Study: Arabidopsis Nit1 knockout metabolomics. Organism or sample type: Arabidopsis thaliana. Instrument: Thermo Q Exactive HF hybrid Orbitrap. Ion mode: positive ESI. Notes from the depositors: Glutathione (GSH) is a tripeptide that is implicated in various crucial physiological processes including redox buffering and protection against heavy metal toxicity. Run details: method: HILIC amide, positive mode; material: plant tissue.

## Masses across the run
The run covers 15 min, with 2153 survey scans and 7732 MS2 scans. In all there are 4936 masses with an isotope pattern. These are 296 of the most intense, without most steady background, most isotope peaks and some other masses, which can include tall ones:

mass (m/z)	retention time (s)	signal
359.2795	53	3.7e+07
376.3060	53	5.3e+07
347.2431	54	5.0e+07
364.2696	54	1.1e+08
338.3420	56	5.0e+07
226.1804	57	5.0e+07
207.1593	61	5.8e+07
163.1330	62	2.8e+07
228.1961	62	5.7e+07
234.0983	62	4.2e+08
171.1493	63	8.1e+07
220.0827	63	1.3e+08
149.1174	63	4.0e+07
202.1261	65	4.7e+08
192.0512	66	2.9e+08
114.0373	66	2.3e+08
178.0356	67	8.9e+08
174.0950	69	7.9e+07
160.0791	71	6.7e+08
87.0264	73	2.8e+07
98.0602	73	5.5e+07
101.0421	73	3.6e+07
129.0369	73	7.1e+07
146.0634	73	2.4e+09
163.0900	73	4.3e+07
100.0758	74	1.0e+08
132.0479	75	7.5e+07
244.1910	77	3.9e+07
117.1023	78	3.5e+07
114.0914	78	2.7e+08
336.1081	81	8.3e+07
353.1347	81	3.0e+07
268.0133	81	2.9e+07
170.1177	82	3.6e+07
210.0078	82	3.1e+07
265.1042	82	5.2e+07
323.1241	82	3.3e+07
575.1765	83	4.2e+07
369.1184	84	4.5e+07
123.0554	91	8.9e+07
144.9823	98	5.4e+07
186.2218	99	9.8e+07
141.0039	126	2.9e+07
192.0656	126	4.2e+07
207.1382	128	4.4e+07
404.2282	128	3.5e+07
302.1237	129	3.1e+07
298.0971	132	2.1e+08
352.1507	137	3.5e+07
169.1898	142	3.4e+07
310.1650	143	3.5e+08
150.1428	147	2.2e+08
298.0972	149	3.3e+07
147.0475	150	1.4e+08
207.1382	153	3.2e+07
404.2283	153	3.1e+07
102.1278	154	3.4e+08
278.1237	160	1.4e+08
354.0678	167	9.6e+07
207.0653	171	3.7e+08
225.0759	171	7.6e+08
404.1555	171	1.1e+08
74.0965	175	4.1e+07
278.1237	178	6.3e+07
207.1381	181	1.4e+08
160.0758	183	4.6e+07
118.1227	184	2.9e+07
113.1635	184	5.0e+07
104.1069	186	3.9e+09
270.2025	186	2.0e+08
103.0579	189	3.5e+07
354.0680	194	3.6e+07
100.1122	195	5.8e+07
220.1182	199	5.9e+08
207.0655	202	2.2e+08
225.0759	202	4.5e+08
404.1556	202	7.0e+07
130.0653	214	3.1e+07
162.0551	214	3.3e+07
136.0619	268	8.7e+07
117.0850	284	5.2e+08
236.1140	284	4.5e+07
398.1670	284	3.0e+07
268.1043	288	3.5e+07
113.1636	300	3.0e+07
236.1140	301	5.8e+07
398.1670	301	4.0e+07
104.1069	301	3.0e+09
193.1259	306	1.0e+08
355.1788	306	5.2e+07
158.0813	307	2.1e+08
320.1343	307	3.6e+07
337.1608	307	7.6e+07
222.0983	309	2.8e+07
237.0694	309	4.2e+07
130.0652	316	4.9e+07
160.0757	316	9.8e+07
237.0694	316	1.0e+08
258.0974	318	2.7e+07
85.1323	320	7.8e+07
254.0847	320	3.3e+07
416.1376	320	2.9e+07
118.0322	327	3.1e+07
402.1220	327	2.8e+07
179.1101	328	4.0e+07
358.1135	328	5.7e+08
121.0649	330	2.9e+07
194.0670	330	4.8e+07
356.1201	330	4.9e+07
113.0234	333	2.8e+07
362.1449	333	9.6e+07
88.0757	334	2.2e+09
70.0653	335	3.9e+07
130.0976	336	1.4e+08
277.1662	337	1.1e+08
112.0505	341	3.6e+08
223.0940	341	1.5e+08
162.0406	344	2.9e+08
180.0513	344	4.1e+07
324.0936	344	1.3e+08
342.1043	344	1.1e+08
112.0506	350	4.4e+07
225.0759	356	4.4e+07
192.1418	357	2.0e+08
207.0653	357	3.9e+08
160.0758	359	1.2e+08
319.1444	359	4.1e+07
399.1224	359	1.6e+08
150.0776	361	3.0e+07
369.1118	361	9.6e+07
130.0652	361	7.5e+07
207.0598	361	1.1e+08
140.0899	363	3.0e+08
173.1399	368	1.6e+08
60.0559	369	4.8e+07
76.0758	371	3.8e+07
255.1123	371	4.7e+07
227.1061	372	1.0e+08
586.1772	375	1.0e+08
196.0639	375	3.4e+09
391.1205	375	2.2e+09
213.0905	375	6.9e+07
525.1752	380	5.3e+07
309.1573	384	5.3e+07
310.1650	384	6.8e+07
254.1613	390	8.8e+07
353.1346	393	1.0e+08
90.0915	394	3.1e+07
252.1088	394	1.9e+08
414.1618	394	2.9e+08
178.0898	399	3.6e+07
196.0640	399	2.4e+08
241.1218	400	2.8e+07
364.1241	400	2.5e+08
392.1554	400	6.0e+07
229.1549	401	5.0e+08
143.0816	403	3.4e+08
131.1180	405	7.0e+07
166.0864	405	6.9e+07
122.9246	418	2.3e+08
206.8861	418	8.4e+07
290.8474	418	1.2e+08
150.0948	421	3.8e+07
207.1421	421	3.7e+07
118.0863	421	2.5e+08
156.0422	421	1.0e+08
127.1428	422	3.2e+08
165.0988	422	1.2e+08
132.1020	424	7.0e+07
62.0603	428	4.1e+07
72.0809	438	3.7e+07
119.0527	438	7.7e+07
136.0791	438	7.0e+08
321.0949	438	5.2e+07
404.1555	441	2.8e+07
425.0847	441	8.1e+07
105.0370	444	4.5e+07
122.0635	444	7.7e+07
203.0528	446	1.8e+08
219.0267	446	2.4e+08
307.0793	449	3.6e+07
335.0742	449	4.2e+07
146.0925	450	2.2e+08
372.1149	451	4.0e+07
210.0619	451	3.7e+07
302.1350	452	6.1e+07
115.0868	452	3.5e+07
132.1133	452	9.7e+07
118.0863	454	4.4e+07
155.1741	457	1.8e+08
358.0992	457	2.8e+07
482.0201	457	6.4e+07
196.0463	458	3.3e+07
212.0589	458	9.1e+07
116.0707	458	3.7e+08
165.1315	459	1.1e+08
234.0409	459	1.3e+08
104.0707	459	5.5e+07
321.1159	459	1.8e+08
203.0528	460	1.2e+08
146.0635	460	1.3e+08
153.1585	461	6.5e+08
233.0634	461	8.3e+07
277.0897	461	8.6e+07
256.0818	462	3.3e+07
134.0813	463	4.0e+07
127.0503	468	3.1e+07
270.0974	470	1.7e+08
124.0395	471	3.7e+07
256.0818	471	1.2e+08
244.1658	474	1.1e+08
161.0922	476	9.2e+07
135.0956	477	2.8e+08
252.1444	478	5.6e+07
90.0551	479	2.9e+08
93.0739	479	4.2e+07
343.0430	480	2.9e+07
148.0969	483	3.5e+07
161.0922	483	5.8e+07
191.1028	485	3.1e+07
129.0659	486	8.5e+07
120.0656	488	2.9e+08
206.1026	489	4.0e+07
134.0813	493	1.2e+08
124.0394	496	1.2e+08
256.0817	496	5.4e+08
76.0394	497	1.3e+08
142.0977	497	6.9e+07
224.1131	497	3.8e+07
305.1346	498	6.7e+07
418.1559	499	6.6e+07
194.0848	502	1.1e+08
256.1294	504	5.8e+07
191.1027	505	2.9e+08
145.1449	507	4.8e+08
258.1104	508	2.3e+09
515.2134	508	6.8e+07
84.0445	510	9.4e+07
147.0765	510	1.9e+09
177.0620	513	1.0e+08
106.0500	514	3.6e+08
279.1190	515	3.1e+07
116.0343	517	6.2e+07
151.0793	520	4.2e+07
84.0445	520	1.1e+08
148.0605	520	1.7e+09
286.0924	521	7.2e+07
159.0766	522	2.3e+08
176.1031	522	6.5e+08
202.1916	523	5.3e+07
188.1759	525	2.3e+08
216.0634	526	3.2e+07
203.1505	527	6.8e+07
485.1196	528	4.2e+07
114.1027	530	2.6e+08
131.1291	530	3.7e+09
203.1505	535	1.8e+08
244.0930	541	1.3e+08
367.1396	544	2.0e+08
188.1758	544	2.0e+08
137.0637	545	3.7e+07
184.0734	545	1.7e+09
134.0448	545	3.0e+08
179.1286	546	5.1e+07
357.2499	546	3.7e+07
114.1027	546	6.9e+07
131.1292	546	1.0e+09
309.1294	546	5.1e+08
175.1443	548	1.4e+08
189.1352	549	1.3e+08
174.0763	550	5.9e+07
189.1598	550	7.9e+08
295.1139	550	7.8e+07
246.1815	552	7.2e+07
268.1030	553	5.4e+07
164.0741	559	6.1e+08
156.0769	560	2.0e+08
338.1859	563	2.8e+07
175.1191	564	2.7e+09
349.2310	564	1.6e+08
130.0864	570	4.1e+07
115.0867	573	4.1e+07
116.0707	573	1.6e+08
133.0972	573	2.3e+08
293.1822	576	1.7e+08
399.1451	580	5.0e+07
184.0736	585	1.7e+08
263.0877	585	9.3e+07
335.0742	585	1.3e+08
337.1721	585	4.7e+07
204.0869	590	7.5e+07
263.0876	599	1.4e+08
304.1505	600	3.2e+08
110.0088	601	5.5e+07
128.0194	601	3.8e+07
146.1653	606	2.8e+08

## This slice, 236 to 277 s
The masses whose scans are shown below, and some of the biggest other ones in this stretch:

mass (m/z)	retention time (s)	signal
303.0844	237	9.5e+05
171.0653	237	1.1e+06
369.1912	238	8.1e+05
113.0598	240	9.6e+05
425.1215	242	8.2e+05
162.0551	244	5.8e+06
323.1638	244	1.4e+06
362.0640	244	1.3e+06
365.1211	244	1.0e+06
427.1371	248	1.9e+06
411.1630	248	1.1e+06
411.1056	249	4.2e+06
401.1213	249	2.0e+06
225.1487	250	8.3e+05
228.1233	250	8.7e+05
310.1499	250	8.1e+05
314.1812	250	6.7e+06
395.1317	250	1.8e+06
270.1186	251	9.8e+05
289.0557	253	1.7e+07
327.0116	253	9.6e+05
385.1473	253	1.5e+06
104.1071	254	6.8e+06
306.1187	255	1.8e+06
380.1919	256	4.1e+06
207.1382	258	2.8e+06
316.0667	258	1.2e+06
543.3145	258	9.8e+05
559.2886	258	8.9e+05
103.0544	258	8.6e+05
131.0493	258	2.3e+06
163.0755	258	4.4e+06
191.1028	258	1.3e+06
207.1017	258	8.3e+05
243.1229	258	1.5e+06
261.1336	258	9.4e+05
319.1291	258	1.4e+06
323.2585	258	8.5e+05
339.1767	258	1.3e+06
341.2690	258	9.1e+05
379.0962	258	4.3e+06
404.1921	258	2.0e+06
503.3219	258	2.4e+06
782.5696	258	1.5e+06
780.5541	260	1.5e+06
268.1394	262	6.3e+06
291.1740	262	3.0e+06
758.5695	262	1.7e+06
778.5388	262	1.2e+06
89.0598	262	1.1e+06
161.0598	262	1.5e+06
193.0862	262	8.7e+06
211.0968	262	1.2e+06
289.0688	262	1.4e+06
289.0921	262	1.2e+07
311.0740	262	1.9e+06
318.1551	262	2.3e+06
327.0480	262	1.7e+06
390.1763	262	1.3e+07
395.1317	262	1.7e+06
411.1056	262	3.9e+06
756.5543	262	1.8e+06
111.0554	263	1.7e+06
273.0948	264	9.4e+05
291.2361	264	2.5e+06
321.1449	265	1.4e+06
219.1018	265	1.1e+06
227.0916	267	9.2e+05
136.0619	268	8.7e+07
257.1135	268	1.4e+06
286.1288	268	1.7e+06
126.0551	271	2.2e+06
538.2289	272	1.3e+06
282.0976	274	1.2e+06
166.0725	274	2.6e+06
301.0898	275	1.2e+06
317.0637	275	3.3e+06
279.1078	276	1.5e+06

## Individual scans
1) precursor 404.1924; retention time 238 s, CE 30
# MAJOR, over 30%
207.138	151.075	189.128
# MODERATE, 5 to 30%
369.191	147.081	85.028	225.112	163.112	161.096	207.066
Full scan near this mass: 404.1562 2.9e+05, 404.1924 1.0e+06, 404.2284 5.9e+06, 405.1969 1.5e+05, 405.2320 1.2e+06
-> C18H30NO9+; most likely C18H26O9 as [M+NH4]+. No structure assigned. The spectrum may be mixed.
Peak assignments: 85.028 C4H5O2+ | 147.081 C10H11O+ | 151.075 C9H11O2+ | 161.096 C11H13O+ | 163.112 C11H15O+ | 189.128 C13H17O+ | 207.066 C11H11O4+ | 207.138 C13H19O2+ | 225.112 C12H17O4+

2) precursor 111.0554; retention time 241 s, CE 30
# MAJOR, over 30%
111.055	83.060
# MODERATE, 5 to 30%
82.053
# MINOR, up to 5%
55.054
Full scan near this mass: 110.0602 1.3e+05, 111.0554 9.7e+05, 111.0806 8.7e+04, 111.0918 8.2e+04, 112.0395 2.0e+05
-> Tentatively Imidazole-4-acetaldehyde, O=CCc1c[nH]cn1 (C5H6N2O, [M+H]+). Class: Azoles.
Possible structures for C5H6N2O [M+H]+ (probability): Imidazole-4-acetaldehyde, O=CCc1c[nH]cn1: 0.67 | something else: 0.33
Peak assignments: 83.060 C4H7N2+ (CO lost) | 111.055 C5H7N2O+ (precursor)

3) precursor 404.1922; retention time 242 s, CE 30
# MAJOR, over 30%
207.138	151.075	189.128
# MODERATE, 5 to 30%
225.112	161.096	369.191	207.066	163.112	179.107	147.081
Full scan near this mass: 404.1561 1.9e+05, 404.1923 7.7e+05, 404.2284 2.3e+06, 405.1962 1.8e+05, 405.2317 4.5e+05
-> C18H30NO9+; most likely C18H26O9 as [M+NH4]+. No structure assigned. The spectrum may be mixed.
Peak assignments: 147.081 C10H11O+ | 151.075 C9H11O2+ | 161.096 C11H13O+ | 163.112 C11H15O+ | 179.107 C11H15O2+ | 189.128 C13H17O+ | 207.066 C11H11O4+ | 207.138 C13H19O2+ | 225.112 C12H17O4+

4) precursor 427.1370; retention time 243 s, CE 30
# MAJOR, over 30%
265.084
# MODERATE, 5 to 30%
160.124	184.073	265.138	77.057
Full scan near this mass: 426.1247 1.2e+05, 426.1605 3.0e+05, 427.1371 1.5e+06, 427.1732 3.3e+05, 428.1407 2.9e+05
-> Composition C21H24NaO8+; not identified further. This scan alone may not settle the call.
Peak assignments: 265.084 C15H14NaO3+

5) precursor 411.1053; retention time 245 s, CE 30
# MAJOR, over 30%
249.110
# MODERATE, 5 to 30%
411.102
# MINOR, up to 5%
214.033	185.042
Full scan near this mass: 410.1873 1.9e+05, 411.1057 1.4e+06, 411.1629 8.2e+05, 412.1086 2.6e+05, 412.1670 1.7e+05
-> Tentative composition C20H20NaO8+. This scan alone may not settle the call.

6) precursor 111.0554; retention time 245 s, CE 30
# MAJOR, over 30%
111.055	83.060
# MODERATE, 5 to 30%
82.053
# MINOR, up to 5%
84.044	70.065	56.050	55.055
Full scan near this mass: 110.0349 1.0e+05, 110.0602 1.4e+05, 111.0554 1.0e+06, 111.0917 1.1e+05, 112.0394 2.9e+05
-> Tentatively Imidazole-4-acetaldehyde, O=CCc1c[nH]cn1 (C5H6N2O, [M+H]+).
Possible structures for C5H6N2O [M+H]+ (probability): Imidazole-4-acetaldehyde, O=CCc1c[nH]cn1: 0.67 | something else: 0.33
Peak assignments: 83.060 C4H7N2+ (CO lost) | 111.055 C5H7N2O+ (precursor)

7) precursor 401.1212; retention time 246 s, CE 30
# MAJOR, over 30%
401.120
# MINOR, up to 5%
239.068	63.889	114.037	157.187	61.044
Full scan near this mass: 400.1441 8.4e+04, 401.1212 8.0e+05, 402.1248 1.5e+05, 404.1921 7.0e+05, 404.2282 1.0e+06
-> Composition C19H22NaO8+; not identified further. This scan alone may not settle the call.

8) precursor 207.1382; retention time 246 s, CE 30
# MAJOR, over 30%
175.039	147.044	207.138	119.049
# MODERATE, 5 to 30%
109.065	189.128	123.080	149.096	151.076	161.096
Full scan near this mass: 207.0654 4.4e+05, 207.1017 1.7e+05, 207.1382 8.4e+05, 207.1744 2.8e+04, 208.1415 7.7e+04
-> Composition C13H19O2+; not identified further.
Possible structures for C13H18O2 [M+H]+ (probability): 3,5,5-trimethyl-4-[(E)-3-oxobut-1-enyl]cyclohex-2-en-1-one, CC(=O)C=CC1C(C)=CC(=O)CC1(C)C: 0.08 | 4-Oxo-b-ionone, CC(=O)C=CC1=C(C)C(=O)CCC1(C)C: 0.03 | something else: 0.89
Peak assignments: 109.065 C7H9O+ (C6H10O lost) | 119.049 C8H7O+ (C5H12O lost) | 123.080 C8H11O+ (C5H8O lost) | 149.096 C10H13O+ (C3H6O lost) | 151.076 C9H11O2+ (C4H8 lost) | 161.096 C11H13O+ (C2H6O lost) | 189.128 C13H17O+ (H2O lost) | 207.138 C13H19O2+ (precursor)

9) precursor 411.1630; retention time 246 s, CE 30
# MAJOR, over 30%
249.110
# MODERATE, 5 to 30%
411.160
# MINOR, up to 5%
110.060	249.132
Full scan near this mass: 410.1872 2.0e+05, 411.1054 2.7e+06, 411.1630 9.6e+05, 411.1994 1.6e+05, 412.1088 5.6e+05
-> Tentative composition C18H28NaO9+. The spectrum may be mixed.
Peak assignments: 249.110 C12H18NaO4+ | 411.160 C18H28NaO9+ (precursor)

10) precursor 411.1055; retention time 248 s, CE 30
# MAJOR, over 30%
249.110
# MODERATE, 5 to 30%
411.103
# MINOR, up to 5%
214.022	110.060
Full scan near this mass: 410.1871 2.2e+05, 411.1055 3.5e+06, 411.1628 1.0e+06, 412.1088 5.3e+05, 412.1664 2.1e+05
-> Tentative composition C20H20NaO8+. This scan alone may not settle the call.

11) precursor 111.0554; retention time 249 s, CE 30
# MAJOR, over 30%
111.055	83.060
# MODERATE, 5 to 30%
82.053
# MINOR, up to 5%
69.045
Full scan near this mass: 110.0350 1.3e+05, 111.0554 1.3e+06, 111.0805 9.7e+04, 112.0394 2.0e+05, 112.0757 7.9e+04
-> Tentatively Imidazole-4-acetaldehyde, O=CCc1c[nH]cn1 (C5H6N2O, [M+H]+). Class: Azoles.
Possible structures for C5H6N2O [M+H]+ (probability): Imidazole-4-acetaldehyde, O=CCc1c[nH]cn1: 0.67 | something else: 0.33
Peak assignments: 83.060 C4H7N2+ (CO lost) | 111.055 C5H7N2O+ (precursor)

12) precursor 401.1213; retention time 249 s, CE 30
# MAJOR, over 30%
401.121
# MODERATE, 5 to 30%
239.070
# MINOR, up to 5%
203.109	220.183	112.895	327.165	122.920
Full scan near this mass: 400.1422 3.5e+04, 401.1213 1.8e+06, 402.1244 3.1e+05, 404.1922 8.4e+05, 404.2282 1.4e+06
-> C19H22NaO8+; most likely C19H22O8 as [M+Na]+. No structure assigned. This scan alone may not settle the call.
Possible structures for C19H22O8 [M+Na]+ (probability): Cc1c(OC2OC(CO)C(O)C(O)C2O)ccc2c3c(c(=O)oc12)CCC3: 0.05 | Cc1cc(OC2OC(CO)C(O)C(O)C2O)c2c3c(c(=O)oc2c1)CCC3: 0.05 | O=c1oc2cc(OC3OC(CO)C(O)C(O)C3O)ccc2c2c1CCCC2: 0.03 | something else: 0.87
Peak assignments: 239.070 C15H11O3+ | 401.121 C19H22NaO8+ (precursor)

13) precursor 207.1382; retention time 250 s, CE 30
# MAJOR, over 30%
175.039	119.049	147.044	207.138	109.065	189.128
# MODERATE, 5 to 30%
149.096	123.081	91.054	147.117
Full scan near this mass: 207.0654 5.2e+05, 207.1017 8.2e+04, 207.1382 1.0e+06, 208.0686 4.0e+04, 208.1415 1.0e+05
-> Composition C13H19O2+; not identified further.
Possible structures for C13H18O2 [M+H]+ (probability): 3,5,5-trimethyl-4-[(E)-3-oxobut-1-enyl]cyclohex-2-en-1-one, CC(=O)C=CC1C(C)=CC(=O)CC1(C)C: 0.08 | 4-Oxo-b-ionone, CC(=O)C=CC1=C(C)C(=O)CCC1(C)C: 0.03 | something else: 0.89
Peak assignments: 91.054 C7H7+ | 109.065 C7H9O+ (C6H10O lost) | 119.049 C8H7O+ (C5H12O lost) | 123.081 C8H11O+ (C5H8O lost) | 147.117 C11H15+ (C2H4O2 lost) | 149.096 C10H13O+ (C3H6O lost) | 189.128 C13H17O+ (H2O lost) | 207.138 C13H19O2+ (precursor)

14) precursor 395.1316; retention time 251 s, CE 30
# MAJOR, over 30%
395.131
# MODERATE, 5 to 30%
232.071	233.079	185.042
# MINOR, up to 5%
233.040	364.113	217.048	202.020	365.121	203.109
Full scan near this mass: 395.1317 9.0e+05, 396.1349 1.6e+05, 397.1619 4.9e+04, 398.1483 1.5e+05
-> Neutral formula C17H24O9 ([M+Na]+); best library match Syringin, SMILES COc1cc(C=CCO)cc(OC)c1OC1OC(CO)C(O)C(O)C1O. Isomers are not excluded.
Peak assignments: 185.042 C6H10NaO5+ | 217.048 C10H10NaO4+ | 232.071 C11H13NaO4+• | 233.079 C11H14NaO4+ | 364.113 C16H21NaO8+• | 365.121 C16H22NaO8+ (CH2O lost) | 395.131 C17H24NaO9+ (precursor)

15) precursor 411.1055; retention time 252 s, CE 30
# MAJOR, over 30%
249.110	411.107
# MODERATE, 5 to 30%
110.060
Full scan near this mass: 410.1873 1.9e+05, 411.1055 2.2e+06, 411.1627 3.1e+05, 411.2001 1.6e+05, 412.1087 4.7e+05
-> Elutes with scan 14, and the two masses fit one molecule, C17H24O9, as [M+Na]+ there and [M+K]+ here. Without that clue: Tentative composition C20H20NaO8+. This scan alone may not settle the call.

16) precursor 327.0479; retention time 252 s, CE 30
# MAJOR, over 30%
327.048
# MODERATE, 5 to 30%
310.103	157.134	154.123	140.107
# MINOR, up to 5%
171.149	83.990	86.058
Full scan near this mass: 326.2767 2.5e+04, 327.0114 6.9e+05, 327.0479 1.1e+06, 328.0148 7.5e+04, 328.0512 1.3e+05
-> Composition C12H16KO8+; not identified further. Another ion of the same compound would help confirm this.

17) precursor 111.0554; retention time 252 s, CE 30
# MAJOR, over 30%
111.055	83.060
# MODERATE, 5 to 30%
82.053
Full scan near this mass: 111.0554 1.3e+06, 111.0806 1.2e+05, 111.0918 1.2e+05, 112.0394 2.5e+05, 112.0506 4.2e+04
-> Likely Imidazole-4-acetaldehyde, O=CCc1c[nH]cn1 (C5H6N2O, [M+H]+). Class: Azoles.
Possible structures for C5H6N2O [M+H]+ (probability): Imidazole-4-acetaldehyde, O=CCc1c[nH]cn1: 0.74 | something else: 0.26
Peak assignments: 83.060 C4H7N2+ (CO lost) | 111.055 C5H7N2O+ (precursor)

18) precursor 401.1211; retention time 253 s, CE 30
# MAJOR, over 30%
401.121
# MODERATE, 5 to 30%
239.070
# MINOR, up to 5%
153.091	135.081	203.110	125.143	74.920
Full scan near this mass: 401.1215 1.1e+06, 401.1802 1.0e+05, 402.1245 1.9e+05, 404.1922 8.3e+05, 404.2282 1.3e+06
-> Composition C16H26KO9+; not identified further. Another ion of the same compound would help confirm this.

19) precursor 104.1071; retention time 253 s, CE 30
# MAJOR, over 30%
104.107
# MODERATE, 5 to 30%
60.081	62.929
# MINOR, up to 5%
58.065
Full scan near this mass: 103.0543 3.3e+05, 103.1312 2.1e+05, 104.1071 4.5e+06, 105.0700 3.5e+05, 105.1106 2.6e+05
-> Likely Choline, C[N+](C)(C)CCO (C5H14NO, [M]+). Class: Organonitrogen compounds.
Possible structures for C5H14NO [M]+ (probability): Choline, C[N+](C)(C)CCO: 0.90 | something else: 0.10
Peak assignments: 58.065 C3H8N+ dimethyliminium | 60.081 C3H10N+ protonated trimethylamine | 104.107 C5H14NO+ (precursor)

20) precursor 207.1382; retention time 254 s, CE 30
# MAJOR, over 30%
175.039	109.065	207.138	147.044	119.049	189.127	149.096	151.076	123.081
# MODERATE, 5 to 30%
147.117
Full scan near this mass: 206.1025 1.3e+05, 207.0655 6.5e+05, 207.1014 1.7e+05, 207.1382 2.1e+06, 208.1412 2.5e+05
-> Composition C13H19O2+; not identified further.
Possible structures for C13H18O2 [M+H]+ (probability): 3,5,5-trimethyl-4-[(E)-3-oxobut-1-enyl]cyclohex-2-en-1-one, CC(=O)C=CC1C(C)=CC(=O)CC1(C)C: 0.08 | 4-Oxo-b-ionone, CC(=O)C=CC1=C(C)C(=O)CCC1(C)C: 0.03 | something else: 0.89
Peak assignments: 109.065 C7H9O+ (C6H10O lost) | 119.049 C8H7O+ (C5H12O lost) | 123.081 C8H11O+ (C5H8O lost) | 147.117 C11H15+ (C2H4O2 lost) | 149.096 C10H13O+ (C3H6O lost) | 151.076 C9H11O2+ (C4H8 lost) | 189.127 C13H17O+ (H2O lost) | 207.138 C13H19O2+ (precursor)

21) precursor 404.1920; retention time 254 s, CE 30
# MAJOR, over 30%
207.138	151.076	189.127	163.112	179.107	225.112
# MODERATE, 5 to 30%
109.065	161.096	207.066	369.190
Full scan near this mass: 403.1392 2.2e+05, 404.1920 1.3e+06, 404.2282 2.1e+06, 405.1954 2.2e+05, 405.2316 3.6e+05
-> C18H30NO9+; most likely C18H26O9 as [M+NH4]+. No structure assigned. The spectrum may be mixed.
Peak assignments: 109.065 C7H9O+ | 151.076 C9H11O2+ | 161.096 C11H13O+ | 163.112 C11H15O+ | 179.107 C11H15O2+ | 189.127 C13H17O+ | 207.066 C11H11O4+ | 207.138 C13H19O2+ | 225.112 C12H17O4+

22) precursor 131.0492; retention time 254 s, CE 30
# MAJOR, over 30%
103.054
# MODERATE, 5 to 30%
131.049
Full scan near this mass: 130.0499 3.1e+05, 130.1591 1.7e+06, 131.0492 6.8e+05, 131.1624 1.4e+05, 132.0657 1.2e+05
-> C9H7O+; most likely C9H6O as [M+H]+. No structure assigned.
Possible structures for C9H8O2 [M+H-H2O]+ (probability): Cinnamic acid, O=C(O)C=Cc1ccccc1: 0.10 | something else: 0.90
Peak assignments: 103.054 C8H7+ (CO lost) | 131.049 C9H7O+ (precursor)

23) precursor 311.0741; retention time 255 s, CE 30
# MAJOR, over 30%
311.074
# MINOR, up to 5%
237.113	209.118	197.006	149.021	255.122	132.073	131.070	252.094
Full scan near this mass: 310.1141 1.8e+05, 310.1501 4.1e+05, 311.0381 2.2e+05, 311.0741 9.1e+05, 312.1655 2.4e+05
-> Appears at about the same time as scan 16, and the two masses fit one molecule, C12H16O8, as [M+K]+ there and [M+Na]+ here. The ion is then C12H16NaO8+.

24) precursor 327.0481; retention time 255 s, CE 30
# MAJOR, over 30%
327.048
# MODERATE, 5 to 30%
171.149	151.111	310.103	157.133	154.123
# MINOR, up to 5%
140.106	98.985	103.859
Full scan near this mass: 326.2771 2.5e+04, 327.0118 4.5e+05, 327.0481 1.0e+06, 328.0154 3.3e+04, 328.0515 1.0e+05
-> Elutes with scan 23, and together they fit one molecule, C12H16O8, as [M+Na]+ there and [M+K]+ here. The ion is then C12H16KO8+.

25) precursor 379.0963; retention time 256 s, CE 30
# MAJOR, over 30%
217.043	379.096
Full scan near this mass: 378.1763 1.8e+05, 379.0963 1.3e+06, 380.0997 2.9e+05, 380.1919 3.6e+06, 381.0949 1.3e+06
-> Tentative composition C17H19N2O6S+.
Possible structures for C17H18N2O6S [M+H]+ (probability): Hydroxycamalexin-O-hexoside, OCC1OC(Oc2ccc3[nH]cc(-c4nccs4)c3c2)C(O)C(O)C1O: 0.20 | Cc1cc(-c2ccco2)c(C#N)c(=S)n1C1OC(CO)C(O)C(O)C1O: 0.05 | something else: 0.75
Peak assignments: 217.043 C11H9N2OS+ | 379.096 C17H19N2O6S+ (precursor)

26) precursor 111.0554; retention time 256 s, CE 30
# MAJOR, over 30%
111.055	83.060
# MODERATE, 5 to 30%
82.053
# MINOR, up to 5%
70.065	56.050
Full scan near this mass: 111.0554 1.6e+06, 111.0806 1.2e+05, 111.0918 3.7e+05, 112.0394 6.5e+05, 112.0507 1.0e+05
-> Tentatively Imidazole-4-acetaldehyde, O=CCc1c[nH]cn1 (C5H6N2O, [M+H]+). Class: Azoles.
Possible structures for C5H6N2O [M+H]+ (probability): Imidazole-4-acetaldehyde, O=CCc1c[nH]cn1: 0.68 | something else: 0.32
Peak assignments: 83.060 C4H7N2+ (CO lost) | 111.055 C5H7N2O+ (precursor)

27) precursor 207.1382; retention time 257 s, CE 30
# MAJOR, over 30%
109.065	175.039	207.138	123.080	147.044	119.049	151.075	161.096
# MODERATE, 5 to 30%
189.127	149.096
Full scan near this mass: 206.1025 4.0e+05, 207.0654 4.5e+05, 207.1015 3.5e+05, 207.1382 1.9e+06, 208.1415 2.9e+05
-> C13H19O2+; most likely C13H18O2 as [M+H]+. No structure assigned.
Possible structures for C13H18O2 [M+H]+ (probability): CC1=CCC2(O1)C(C)=CC(=O)CC2(C)C: 0.08 | 3,5,5-trimethyl-4-[(E)-3-oxobut-1-enyl]cyclohex-2-en-1-one, CC(=O)C=CC1C(C)=CC(=O)CC1(C)C: 0.08 | CC1=CC2=CCC(C)(C)C2(O)CC(=O)C1: 0.04 | something else: 0.80
Peak assignments: 109.065 C7H9O+ (C6H10O lost) | 119.049 C8H7O+ (C5H12O lost) | 123.080 C8H11O+ (C5H8O lost) | 149.096 C10H13O+ (C3H6O lost) | 151.075 C9H11O2+ (C4H8 lost) | 161.096 C11H13O+ (C2H6O lost) | 189.127 C13H17O+ (H2O lost) | 207.138 C13H19O2+ (precursor)

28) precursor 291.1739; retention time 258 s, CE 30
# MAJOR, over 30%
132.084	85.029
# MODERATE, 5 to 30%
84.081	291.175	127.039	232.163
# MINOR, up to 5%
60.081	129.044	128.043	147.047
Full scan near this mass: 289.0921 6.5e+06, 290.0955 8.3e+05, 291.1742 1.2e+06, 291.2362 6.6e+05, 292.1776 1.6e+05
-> C13H27N2O3S+; most likely C13H26N2O3S as [M+H]+. No structure assigned. Class: Carboxylic acids and derivatives. This scan alone may not settle the call.
Peak assignments: 60.081 C3H10N+ | 84.081 C5H10N+ | 85.029 C4H5O2+ | 127.039 C6H7O3+ | 132.084 C6H14NS+ | 291.175 C13H27N2O3S+ (precursor)

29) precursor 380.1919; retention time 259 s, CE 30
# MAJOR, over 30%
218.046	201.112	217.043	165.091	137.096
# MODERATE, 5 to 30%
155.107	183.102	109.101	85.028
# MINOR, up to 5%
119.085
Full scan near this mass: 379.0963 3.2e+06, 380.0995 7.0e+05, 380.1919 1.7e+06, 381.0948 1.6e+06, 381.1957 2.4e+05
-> Composition C16H30NO9+; not identified further.
Peak assignments: 85.028 C4H5O2+ | 109.101 C8H13+ | 137.096 C9H13O+ | 155.107 C9H15O2+ | 165.091 C10H13O2+ | 183.102 C10H15O3+ | 201.112 C10H17O4+

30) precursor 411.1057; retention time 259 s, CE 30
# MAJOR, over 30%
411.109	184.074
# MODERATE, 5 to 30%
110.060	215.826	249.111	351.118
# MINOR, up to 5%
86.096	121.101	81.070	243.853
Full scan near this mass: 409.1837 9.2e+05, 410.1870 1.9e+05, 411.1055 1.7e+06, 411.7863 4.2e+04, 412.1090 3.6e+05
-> Small ions: 121.101 C9H13+, 110.060 C6H8NO+, 86.096 C5H12N+, 81.070 C6H9+.

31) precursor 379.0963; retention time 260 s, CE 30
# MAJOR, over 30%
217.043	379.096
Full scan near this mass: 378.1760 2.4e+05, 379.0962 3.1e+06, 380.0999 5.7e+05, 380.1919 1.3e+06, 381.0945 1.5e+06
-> Tentative composition C17H19N2O6S+.
Possible structures for C17H18N2O6S [M+H]+ (probability): Hydroxycamalexin-O-hexoside, OCC1OC(Oc2ccc3[nH]cc(-c4nccs4)c3c2)C(O)C(O)C1O: 0.20 | Cc1cc(-c2ccco2)c(C#N)c(=S)n1C1OC(CO)C(O)C(O)C1O: 0.05 | something else: 0.75
Peak assignments: 217.043 C11H9N2OS+ | 379.096 C17H19N2O6S+ (precursor)

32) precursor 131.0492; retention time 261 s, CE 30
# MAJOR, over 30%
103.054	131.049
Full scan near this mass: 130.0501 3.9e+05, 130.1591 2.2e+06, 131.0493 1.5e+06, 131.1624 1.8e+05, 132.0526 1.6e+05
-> Composition C9H7O+; not identified further. This scan alone may not settle the call.
Peak assignments: 103.054 C8H7+ (CO lost) | 131.049 C9H7O+ (precursor)

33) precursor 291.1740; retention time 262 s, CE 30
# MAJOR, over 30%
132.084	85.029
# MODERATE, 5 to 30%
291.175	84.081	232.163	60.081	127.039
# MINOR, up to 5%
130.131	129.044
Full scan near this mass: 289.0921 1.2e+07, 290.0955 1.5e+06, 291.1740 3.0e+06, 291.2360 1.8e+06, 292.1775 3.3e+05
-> C13H27N2O3S+; most likely C13H26N2O3S as [M+H]+. No structure assigned. This scan alone may not settle the call.
Peak assignments: 60.081 C3H10N+ | 84.081 C5H10N+ | 85.029 C4H5O2+ | 127.039 C6H7O3+ | 132.084 C6H14NS+ | 291.175 C13H27N2O3S+ (precursor)

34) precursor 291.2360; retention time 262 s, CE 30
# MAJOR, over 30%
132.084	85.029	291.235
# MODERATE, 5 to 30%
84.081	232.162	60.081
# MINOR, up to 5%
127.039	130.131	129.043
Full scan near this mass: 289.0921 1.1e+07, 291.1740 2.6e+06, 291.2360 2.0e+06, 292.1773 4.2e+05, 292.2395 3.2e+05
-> Small ions: 85.029 C4H5O2+, 84.081 C5H10N+, 60.081 C3H10N+. Commonly read as 85.029 (the acylcarnitine marker), 84.081 (lysine or pipecolate immonium), though other structures fit. The spectrum may be mixed.

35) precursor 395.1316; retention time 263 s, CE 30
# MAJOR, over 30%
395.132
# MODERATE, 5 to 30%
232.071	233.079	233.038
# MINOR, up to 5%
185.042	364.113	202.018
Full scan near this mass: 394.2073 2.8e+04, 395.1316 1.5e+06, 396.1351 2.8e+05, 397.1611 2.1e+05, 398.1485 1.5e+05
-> [M+Na]+ of C17H24O9; probably Syringin, COc1cc(C=CCO)cc(OC)c1OC1OC(CO)C(O)C(O)C1O or a near isomer.
Peak assignments: 185.042 C6H10NaO5+ | 232.071 C11H13NaO4+• | 233.079 C11H14NaO4+ | 364.113 C16H21NaO8+• | 395.132 C17H24NaO9+ (precursor)

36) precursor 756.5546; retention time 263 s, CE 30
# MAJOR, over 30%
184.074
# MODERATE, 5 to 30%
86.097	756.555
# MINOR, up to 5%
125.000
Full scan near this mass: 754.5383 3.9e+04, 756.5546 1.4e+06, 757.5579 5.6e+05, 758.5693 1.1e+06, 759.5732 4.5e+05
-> C42H79NO8P+; most likely C42H78NO8P as [M+H]+. No structure assigned. Class: Glycerophospholipids.
Peak assignments: 86.097 C5H12N+ | 184.074 C5H15NO4P+ | 756.555 C42H79NO8P+ (precursor)

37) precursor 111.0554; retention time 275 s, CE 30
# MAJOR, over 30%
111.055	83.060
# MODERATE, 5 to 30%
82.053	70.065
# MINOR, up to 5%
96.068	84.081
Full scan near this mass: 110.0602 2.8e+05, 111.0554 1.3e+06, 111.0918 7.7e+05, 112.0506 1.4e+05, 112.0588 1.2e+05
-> Likely Imidazole-4-acetaldehyde, O=CCc1c[nH]cn1 (C5H6N2O, [M+H]+). Class: Azoles.
Possible structures for C5H6N2O [M+H]+ (probability): Imidazole-4-acetaldehyde, O=CCc1c[nH]cn1: 0.73 | something else: 0.27
Peak assignments: 83.060 C4H7N2+ (CO lost) | 111.055 C5H7N2O+ (precursor)

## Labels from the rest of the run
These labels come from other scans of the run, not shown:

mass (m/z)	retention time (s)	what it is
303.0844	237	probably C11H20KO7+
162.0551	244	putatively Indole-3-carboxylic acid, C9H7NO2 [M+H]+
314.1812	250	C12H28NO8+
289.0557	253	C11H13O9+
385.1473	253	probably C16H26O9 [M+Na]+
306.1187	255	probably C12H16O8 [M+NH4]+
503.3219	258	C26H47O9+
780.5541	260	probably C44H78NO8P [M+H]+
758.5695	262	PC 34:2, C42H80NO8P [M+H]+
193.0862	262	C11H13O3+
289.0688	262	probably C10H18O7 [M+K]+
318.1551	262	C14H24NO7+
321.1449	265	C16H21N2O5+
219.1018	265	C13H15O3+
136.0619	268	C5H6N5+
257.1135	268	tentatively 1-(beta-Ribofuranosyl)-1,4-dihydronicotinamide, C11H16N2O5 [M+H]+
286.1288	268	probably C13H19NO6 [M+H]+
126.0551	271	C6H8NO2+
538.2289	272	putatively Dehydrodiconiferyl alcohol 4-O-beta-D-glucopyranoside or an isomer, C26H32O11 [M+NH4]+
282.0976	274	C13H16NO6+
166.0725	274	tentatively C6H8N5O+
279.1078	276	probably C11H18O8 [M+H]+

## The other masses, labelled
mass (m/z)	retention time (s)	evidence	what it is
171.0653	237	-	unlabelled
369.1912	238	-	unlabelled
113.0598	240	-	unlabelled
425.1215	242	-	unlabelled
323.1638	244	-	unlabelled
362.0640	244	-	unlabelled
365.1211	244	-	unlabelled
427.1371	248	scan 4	probably C21H24NaO8+
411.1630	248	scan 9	tentatively C18H28NaO9+ (the spectrum may be mixed)
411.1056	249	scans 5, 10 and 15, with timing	tentatively C20H20NaO8+, though it may just be [M+K]+ of the molecule that gives 395.1317 (putatively Syringin or an isomer)
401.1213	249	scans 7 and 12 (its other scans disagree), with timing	probably C19H22O8 [M+Na]+, though it may just be [M+K]+ of the molecule that gives 385.1473 (C16H26O9)
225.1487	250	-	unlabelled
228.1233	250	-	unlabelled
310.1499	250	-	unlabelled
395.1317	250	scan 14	putatively Syringin or an isomer, C17H24O9 [M+Na]+
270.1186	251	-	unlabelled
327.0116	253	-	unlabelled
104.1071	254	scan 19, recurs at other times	likely Choline, C5H14NO [M]+ (perhaps background, or a peak's tail)
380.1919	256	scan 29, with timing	probably [M+NH4]+ of the molecule that gives 385.1473 (C16H26O9)
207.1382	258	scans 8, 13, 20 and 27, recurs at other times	probably C13H18O2 [M+H]+ (perhaps background, or a peak's tail)
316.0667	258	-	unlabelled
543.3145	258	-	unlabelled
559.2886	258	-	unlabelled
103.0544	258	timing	probably an in-source fragment of the molecule that gives 131.0493 (C9H6O)
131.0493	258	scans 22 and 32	probably C9H6O [M+H]+
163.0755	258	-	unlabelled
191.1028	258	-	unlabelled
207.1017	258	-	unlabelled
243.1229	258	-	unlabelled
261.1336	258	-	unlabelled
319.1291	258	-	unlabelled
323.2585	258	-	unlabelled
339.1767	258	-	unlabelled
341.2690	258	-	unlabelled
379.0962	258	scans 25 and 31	tentatively C17H19N2O6S+
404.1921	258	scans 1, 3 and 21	probably C18H26O9 [M+NH4]+ (the spectrum may be mixed)
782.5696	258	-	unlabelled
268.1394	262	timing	probably [M+NH4]+ of the molecule that gives 289.0688 (C10H18O7)
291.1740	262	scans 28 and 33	probably C13H26N2O3S [M+H]+
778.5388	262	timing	probably [M+Na]+ of the molecule that gives 756.5543 (C42H78NO8P)
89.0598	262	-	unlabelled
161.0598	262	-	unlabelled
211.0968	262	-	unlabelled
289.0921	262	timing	probably [M+H]+ of the molecule that gives 311.0740 (C12H16O8)
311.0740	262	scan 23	probably C12H16O8 [M+Na]+
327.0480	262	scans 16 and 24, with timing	probably [M+K]+ of the molecule that gives 311.0740 (C12H16O8)
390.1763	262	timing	probably [M+NH4]+ of the molecule that gives 395.1317 (likely Syringin or an isomer)
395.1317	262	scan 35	likely Syringin or an isomer, C17H24O9 [M+Na]+
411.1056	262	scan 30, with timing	probably [M+K]+ of the molecule that gives 395.1317 (likely Syringin or an isomer)
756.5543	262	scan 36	probably C42H78NO8P [M+H]+
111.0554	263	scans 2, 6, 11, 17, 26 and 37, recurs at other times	likely Imidazole-4-acetaldehyde, C5H6N2O [M+H]+ (perhaps background, or a peak's tail)
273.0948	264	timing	probably [M+Na]+ of the molecule that gives 289.0688 (C10H18O7)
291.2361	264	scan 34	unlabelled
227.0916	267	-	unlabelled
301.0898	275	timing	probably [M+Na]+ of the molecule that gives 279.1078 (C11H18O8)
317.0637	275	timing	probably [M+K]+ of the molecule that gives 279.1078 (C11H18O8)

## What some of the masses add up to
- At 253 s, 2 masses probably come from one molecule, C16H26O9: 385.1473 [M+Na]+ and 380.1919 [M+NH4]+.
- At 258 s, 2 masses probably come from one molecule, C9H6O: 131.0493 [M+H]+ and 103.0544 fragment.
- At 262 s, 3 masses probably come from one molecule, likely Syringin or an isomer (C17H24O9): 395.1317 [M+Na]+, 390.1763 [M+NH4]+ and 411.1056 [M+K]+.
- At 262 s, 3 masses probably come from one molecule, C12H16O8: 311.0740 [M+Na]+, 289.0921 [M+H]+ and 327.0480 [M+K]+.
- At 262 s, 2 masses probably come from one molecule, C42H78NO8P: 756.5543 [M+H]+ and 778.5388 [M+Na]+.
- At 262 s, 3 masses probably come from one molecule, C10H18O7: 289.0688 [M+K]+, 273.0948 [M+Na]+ and 268.1394 [M+NH4]+.
- At 276 s, 3 masses probably come from one molecule, C11H18O8: 279.1078 [M+H]+, 301.0898 [M+Na]+ and 317.0637 [M+K]+.